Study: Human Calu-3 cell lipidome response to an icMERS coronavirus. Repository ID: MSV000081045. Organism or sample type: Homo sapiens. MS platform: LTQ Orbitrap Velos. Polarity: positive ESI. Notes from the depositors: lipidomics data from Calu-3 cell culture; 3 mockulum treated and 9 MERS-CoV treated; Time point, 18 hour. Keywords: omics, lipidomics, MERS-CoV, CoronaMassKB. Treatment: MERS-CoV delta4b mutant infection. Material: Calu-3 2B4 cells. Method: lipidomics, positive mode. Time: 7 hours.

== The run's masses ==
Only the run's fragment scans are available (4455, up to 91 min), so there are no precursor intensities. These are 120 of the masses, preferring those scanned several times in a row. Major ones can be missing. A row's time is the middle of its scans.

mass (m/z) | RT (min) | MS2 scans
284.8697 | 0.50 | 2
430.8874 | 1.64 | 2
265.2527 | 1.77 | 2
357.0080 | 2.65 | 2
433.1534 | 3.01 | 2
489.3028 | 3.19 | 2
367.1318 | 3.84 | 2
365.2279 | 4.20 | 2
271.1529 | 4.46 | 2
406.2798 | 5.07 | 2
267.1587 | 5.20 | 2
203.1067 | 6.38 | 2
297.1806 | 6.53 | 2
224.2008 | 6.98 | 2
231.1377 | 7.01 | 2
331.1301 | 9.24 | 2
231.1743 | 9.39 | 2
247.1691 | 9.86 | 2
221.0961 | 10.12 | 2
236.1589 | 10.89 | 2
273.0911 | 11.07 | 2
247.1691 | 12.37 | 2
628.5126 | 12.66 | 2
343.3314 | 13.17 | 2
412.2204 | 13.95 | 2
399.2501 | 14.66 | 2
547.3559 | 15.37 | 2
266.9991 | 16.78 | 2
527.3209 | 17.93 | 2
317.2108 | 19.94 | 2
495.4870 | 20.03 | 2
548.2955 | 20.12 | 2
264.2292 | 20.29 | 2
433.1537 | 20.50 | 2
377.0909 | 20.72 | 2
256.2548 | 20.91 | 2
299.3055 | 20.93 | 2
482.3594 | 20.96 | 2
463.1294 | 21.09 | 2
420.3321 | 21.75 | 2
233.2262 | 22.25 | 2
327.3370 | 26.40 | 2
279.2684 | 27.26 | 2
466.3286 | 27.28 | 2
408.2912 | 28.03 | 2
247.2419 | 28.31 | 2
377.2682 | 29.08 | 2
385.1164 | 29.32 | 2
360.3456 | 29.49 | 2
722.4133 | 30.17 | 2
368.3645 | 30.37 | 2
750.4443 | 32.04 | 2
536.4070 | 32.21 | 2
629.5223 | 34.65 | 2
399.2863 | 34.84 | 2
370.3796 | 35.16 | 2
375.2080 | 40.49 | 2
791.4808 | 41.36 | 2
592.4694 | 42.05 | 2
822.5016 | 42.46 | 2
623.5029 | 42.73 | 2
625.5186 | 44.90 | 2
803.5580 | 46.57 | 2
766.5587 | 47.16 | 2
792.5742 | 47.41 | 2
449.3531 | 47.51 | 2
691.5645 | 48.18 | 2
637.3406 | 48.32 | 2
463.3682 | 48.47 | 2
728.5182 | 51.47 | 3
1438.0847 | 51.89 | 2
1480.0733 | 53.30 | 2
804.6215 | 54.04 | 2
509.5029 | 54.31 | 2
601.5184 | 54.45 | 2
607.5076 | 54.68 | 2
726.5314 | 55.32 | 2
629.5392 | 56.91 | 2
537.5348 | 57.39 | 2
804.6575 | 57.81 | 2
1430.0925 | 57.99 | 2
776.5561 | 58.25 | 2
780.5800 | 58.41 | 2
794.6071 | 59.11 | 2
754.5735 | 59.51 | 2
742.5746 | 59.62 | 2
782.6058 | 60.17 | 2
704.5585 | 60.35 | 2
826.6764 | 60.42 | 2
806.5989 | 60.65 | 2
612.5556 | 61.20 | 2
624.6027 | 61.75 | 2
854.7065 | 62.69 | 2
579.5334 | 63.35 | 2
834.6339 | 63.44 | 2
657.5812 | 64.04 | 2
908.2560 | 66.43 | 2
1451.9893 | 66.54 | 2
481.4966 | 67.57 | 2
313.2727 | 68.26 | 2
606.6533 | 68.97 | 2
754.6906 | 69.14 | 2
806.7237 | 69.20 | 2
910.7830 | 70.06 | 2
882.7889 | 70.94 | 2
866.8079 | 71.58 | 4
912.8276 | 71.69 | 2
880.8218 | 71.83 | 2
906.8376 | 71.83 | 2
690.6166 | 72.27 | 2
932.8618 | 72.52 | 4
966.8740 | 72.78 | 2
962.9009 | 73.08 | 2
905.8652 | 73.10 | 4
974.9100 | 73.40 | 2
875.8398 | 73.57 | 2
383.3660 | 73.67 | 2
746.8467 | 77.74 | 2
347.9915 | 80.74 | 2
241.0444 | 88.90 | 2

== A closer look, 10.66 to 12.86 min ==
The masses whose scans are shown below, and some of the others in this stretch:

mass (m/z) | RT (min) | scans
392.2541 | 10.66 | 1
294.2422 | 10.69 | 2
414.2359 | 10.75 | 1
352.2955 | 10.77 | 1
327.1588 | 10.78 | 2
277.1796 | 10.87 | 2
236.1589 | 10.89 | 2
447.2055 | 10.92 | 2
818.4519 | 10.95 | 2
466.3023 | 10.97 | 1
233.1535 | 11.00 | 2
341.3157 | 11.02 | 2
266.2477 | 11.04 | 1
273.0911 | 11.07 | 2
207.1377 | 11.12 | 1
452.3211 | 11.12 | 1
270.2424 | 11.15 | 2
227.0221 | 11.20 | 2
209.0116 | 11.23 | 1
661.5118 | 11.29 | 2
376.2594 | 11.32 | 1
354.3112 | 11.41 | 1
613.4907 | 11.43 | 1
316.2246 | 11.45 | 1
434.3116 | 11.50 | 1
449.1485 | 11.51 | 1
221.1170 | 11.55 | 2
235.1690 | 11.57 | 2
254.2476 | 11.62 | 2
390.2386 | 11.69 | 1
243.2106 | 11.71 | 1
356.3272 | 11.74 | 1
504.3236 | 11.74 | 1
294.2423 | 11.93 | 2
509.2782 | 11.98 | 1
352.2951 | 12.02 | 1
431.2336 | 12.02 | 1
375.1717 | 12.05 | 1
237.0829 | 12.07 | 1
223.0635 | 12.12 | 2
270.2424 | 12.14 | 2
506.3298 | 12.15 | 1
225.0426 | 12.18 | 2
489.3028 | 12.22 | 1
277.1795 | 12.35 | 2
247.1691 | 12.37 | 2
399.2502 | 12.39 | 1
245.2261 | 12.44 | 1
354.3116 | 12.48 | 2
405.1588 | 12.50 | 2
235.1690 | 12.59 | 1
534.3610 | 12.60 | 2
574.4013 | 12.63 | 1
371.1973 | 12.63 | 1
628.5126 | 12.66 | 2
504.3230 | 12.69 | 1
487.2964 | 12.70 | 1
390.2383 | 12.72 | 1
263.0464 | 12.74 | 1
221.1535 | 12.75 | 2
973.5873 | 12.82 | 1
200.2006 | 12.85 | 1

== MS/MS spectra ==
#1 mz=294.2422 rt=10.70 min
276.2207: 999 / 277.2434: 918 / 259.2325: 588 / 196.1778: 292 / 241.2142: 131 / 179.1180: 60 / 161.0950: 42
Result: Tentative composition C18H32NO2+. Some main peaks are unassigned, so the spectrum may be mixed.

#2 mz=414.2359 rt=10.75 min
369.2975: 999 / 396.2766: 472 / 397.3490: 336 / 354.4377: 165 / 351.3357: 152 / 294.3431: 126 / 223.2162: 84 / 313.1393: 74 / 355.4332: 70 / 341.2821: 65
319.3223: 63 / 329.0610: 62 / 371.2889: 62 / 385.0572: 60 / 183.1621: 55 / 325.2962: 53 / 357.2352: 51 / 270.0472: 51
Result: Composition C21H33N3NaO4+; not identified further. This ion alone may not settle the call.

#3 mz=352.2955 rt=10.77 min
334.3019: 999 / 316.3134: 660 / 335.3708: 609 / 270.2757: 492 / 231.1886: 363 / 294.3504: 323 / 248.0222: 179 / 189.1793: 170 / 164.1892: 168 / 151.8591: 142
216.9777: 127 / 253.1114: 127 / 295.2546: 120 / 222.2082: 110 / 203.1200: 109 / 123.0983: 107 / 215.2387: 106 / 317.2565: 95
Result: Tentative composition C20H38N3O2+. This scan alone may not settle the call. Some main peaks are unassigned, so the spectrum may be mixed.

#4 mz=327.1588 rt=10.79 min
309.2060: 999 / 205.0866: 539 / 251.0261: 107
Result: Composition C20H23O4+; not identified further. This scan alone may not settle the call. Some main peaks are unassigned, so the spectrum may be mixed.

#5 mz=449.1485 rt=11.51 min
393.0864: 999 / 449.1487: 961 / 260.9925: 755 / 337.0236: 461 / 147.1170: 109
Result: Losses from the precursor: C4H8 to 393.0864. Low-mass fragments fit 147.1170 C11H15+. Formula candidates: C20H25N4O6S+, score 0.49.

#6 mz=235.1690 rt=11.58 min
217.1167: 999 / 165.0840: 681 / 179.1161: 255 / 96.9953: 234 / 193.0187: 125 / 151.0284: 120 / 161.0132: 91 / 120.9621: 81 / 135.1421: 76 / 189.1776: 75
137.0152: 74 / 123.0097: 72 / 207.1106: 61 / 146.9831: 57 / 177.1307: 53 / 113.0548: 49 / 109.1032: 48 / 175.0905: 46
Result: Composition C15H23O2+; not identified further. This scan alone may not settle the call. Some main peaks are unassigned, so the spectrum may be mixed.

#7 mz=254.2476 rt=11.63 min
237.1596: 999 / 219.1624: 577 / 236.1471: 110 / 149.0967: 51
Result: Composition C16H32NO+; not identified further. This scan alone may not settle the call. Some main peaks are unassigned, so the spectrum may be mixed.

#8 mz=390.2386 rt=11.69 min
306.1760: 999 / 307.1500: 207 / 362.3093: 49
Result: Tentative composition C21H32N3O4+. This scan alone may not settle the call. Some main peaks are unassigned, so the spectrum may be mixed.

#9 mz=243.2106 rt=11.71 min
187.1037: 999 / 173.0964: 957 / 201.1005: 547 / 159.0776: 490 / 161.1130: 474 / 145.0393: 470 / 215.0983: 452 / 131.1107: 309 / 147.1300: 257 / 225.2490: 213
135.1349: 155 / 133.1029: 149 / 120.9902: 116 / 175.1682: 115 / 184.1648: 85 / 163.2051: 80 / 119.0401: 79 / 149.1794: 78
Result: Composition C18H27+; not identified further. This scan alone may not settle the call. Some main peaks are unassigned, so the spectrum may be mixed.

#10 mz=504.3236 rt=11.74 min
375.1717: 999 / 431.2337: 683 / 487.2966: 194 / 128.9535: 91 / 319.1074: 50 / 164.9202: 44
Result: Tentative composition C29H47NO4P+. Estimated probability 0.59.
Ranked candidates for C29H43O4P [M+NH4]+: CC(C)(C)c1cc2c(c(C(C)(C)C)c1)OP(=O)(O)Oc1c(cc(C(C)(C)C)cc1C(C)(C)C)C2: 47% | other: 53%
Annotated peaks: 487.2966 C29H44O4P+ (NH3 lost) | 431.2337 C25H36O4P+ (C4H11N lost) | 375.1717 C21H28O4P+

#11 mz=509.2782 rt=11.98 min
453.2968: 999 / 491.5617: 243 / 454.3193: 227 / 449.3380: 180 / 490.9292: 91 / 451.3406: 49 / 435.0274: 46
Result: Tentative composition C29H43NaO4P+. This ion alone may not settle the call.

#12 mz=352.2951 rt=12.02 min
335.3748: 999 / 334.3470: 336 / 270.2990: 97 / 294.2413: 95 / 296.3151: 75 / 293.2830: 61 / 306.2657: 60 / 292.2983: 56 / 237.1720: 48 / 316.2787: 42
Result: Tentative composition C20H38N3O2+. This scan alone may not settle the call. Some main peaks are unassigned, so the spectrum may be mixed.

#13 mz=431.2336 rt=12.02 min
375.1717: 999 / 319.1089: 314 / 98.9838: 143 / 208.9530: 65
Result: Losses from the precursor: C4H8 to 375.1717. Formula candidates: C25H36O4P+, score 0.38.

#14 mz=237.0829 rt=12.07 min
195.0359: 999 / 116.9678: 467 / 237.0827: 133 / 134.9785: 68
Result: Reads as inorganic or metal-containing ion. Estimated probability 0.93.

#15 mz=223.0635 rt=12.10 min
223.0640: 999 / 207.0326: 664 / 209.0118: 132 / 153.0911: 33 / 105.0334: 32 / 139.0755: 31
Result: Reads as siloxane background ion. Estimated probability 0.95.

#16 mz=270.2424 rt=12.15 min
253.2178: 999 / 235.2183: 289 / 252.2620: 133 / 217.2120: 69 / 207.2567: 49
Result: Composition C16H32NO2+; not identified further.

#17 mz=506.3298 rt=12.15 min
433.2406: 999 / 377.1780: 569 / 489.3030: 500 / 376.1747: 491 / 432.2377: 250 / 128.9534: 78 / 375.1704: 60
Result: Tentative composition C29H47NO4P+. What was isolated is the M+2 isotope of that ion.

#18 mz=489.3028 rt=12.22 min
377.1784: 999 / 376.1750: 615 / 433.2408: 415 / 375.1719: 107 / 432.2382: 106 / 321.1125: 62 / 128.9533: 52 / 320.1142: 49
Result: Tentative composition C29H44O4P+. What was isolated is the M+2 isotope of that ion.

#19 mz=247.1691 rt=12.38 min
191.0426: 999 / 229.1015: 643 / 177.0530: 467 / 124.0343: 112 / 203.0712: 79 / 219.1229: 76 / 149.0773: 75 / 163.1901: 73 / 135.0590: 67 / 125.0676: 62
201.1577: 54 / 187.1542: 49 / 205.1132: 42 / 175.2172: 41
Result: Composition C16H23O2+; not identified further. This scan alone may not settle the call. Some main peaks are unassigned, so the spectrum may be mixed.

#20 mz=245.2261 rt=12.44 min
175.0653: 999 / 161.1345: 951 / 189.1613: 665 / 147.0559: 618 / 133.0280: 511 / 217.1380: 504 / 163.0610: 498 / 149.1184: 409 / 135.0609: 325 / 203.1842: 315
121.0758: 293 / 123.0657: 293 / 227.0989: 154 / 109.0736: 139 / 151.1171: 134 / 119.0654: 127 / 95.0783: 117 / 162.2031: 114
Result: Composition C18H29+; not identified further. This scan alone may not settle the call. Some main peaks are unassigned, so the spectrum may be mixed.

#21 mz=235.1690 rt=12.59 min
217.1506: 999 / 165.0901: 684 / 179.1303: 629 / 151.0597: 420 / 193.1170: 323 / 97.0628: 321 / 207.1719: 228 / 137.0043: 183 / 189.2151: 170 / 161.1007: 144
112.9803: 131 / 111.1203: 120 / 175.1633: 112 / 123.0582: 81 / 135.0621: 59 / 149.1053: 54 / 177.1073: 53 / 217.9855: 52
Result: Composition C15H23O2+; not identified further. This scan alone may not settle the call. Some main peaks are unassigned, so the spectrum may be mixed.

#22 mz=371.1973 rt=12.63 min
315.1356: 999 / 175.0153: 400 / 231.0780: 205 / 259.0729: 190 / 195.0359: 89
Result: Losses from the precursor: C4H8 to 315.1356. Formula candidates: C19H32O5P+, score 0.38.

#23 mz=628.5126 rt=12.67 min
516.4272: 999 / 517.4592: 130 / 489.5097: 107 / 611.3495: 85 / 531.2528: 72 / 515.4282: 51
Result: Formula candidates: C36H70NO7+, score 0.50. If C36H70NO7+: fragments: 517.4592 C34H61O3+, 516.4272 C29H58NO6+, 515.4282 C30H59O6+.

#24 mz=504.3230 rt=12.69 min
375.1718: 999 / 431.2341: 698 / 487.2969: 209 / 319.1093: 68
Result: Tentative composition C29H47NO4P+. Estimated probability 0.59.
Ranked candidates for C29H43O4P [M+NH4]+: CC(C)(C)c1cc2c(c(C(C)(C)C)c1)OP(=O)(O)Oc1c(cc(C(C)(C)C)cc1C(C)(C)C)C2: 47% | other: 53%
Annotated peaks: 487.2969 C29H44O4P+ (NH3 lost) | 431.2341 C25H36O4P+ (C4H11N lost) | 375.1718 C21H28O4P+ | 319.1093 C17H20O4P+

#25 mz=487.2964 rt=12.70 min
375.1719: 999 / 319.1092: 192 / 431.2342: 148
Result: Tentatively CC(C)(C)c1cc2c(c(C(C)(C)C)c1)OP(=O)(O)Oc1c(cc(C(C)(C)C)cc1C(C)(C)C)C2 (C29H43O4P, [M+H]+). Estimated probability 0.54. Likely class: Organic phosphoric acids and derivatives.
Ranked candidates for C29H43O4P [M+H]+: CC(C)(C)c1cc2c(c(C(C)(C)C)c1)OP(=O)(O)Oc1c(cc(C(C)(C)C)cc1C(C)(C)C)C2: 54% | CC(C)(C)c1ccc2c(C(C)(C)C)c1Cc1c(C(C)(C)C)ccc(c1C(C)(C)C)OP(=O)(O)O2: 4% | COP1(=O)Oc2c(cc(C(C)(C)C)cc2C(C)(C)C)-c2cc(C(C)(C)C)cc(C(C)(C)C)c2O1: 4% | CC(C)(C)c1cc2c(c(C(C)(C)C)c1)Cc1c(cc(C(C)(C)C)cc1C(C)(C)C)OP(=O)(O)O2: 4% | other: 34%
Annotated peaks: 431.2342 C25H36O4P+ (C4H8 lost) | 375.1719 C21H28O4P+ | 319.1092 C17H20O4P+

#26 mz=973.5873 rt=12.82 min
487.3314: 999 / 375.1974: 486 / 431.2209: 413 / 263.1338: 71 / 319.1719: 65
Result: Likely formula C29H43O4P ([2M+H]+, ion C58H87O8P2+). This ion alone may not settle the call. Estimated probability 0.75.

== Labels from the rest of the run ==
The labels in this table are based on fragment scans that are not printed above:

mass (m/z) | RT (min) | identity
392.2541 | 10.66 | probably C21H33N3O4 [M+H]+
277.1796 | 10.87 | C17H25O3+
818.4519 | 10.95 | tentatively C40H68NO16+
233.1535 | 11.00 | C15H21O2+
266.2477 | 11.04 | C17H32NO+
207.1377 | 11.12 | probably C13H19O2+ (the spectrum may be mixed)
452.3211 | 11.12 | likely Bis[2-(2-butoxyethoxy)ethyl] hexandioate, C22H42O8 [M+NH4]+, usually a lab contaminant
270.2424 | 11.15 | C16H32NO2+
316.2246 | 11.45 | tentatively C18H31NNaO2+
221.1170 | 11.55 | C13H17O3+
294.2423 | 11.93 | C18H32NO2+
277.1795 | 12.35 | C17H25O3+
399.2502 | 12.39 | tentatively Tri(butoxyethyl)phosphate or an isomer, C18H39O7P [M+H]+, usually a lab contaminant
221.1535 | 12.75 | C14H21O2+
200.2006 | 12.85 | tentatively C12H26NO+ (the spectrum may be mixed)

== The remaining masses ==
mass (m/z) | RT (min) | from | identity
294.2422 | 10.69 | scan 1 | tentatively C18H32NO2+ (the spectrum may be mixed)
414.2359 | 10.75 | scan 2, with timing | probably [M+Na]+ of the molecule that gives 392.2541 (C21H33N3O4)
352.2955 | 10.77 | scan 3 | tentatively C20H38N3O2+ (the spectrum may be mixed)
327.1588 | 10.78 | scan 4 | probably C20H23O4+ (the spectrum may be mixed)
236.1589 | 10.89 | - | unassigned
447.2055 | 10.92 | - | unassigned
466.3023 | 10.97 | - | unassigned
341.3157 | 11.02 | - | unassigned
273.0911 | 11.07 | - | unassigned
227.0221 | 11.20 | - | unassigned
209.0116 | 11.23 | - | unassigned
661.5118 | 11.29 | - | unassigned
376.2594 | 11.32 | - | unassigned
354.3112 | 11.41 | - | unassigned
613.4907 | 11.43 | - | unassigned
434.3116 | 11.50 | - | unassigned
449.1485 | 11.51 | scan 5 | unassigned
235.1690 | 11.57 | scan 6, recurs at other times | probably C15H23O2+ (the spectrum may be mixed) (perhaps background, or a peak's tail)
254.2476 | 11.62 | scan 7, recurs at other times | probably C16H32NO+ (the spectrum may be mixed) (perhaps background, or a peak's tail)
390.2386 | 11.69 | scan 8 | tentatively C21H32N3O4+ (the spectrum may be mixed)
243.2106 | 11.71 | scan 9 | probably C18H27+ (the spectrum may be mixed)
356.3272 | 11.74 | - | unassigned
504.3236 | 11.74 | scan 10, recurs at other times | tentatively C29H47NO4P+ (perhaps background, or a peak's tail)
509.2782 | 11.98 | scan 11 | tentatively C29H43NaO4P+
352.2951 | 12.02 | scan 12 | tentatively C20H38N3O2+ (the spectrum may be mixed)
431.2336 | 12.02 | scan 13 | unassigned
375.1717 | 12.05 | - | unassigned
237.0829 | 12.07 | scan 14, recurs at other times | probably an inorganic or metal-containing ion (perhaps background, or a peak's tail)
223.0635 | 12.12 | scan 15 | probably a siloxane background ion
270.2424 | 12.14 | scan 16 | probably C16H32NO2+
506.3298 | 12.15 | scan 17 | perhaps an isotope peak of C29H47NO4P+
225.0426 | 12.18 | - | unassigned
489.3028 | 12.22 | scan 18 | perhaps an isotope peak of C29H44O4P+
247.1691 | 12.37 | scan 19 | probably C16H23O2+ (the spectrum may be mixed)
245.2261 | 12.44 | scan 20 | probably C18H29+ (the spectrum may be mixed)
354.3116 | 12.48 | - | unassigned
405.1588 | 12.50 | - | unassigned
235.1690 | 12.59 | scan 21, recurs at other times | probably C15H23O2+ (the spectrum may be mixed) (perhaps background, or a peak's tail)
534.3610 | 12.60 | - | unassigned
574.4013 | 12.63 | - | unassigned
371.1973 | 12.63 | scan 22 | unassigned
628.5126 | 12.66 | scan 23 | unassigned
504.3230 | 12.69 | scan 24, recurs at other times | tentatively C29H47NO4P+ (perhaps background, or a peak's tail)
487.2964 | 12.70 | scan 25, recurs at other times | tentatively CC(C)(C)c1cc2c(c(C(C)(C)C)c1)OP(=O)(O)Oc1c(cc(C(C)(C)C)cc1C(C)(C)C)C2, C29H43O4P [M+H]+, usually a lab contaminant (perhaps background, or a peak's tail)
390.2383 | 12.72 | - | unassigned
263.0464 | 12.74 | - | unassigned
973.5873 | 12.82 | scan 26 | probably C29H43O4P [2M+H]+

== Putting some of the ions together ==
- At 10.66 min, 2 masses probably come from one molecule, C21H33N3O4: 392.2541 [M+H]+ and 414.2359 [M+Na]+.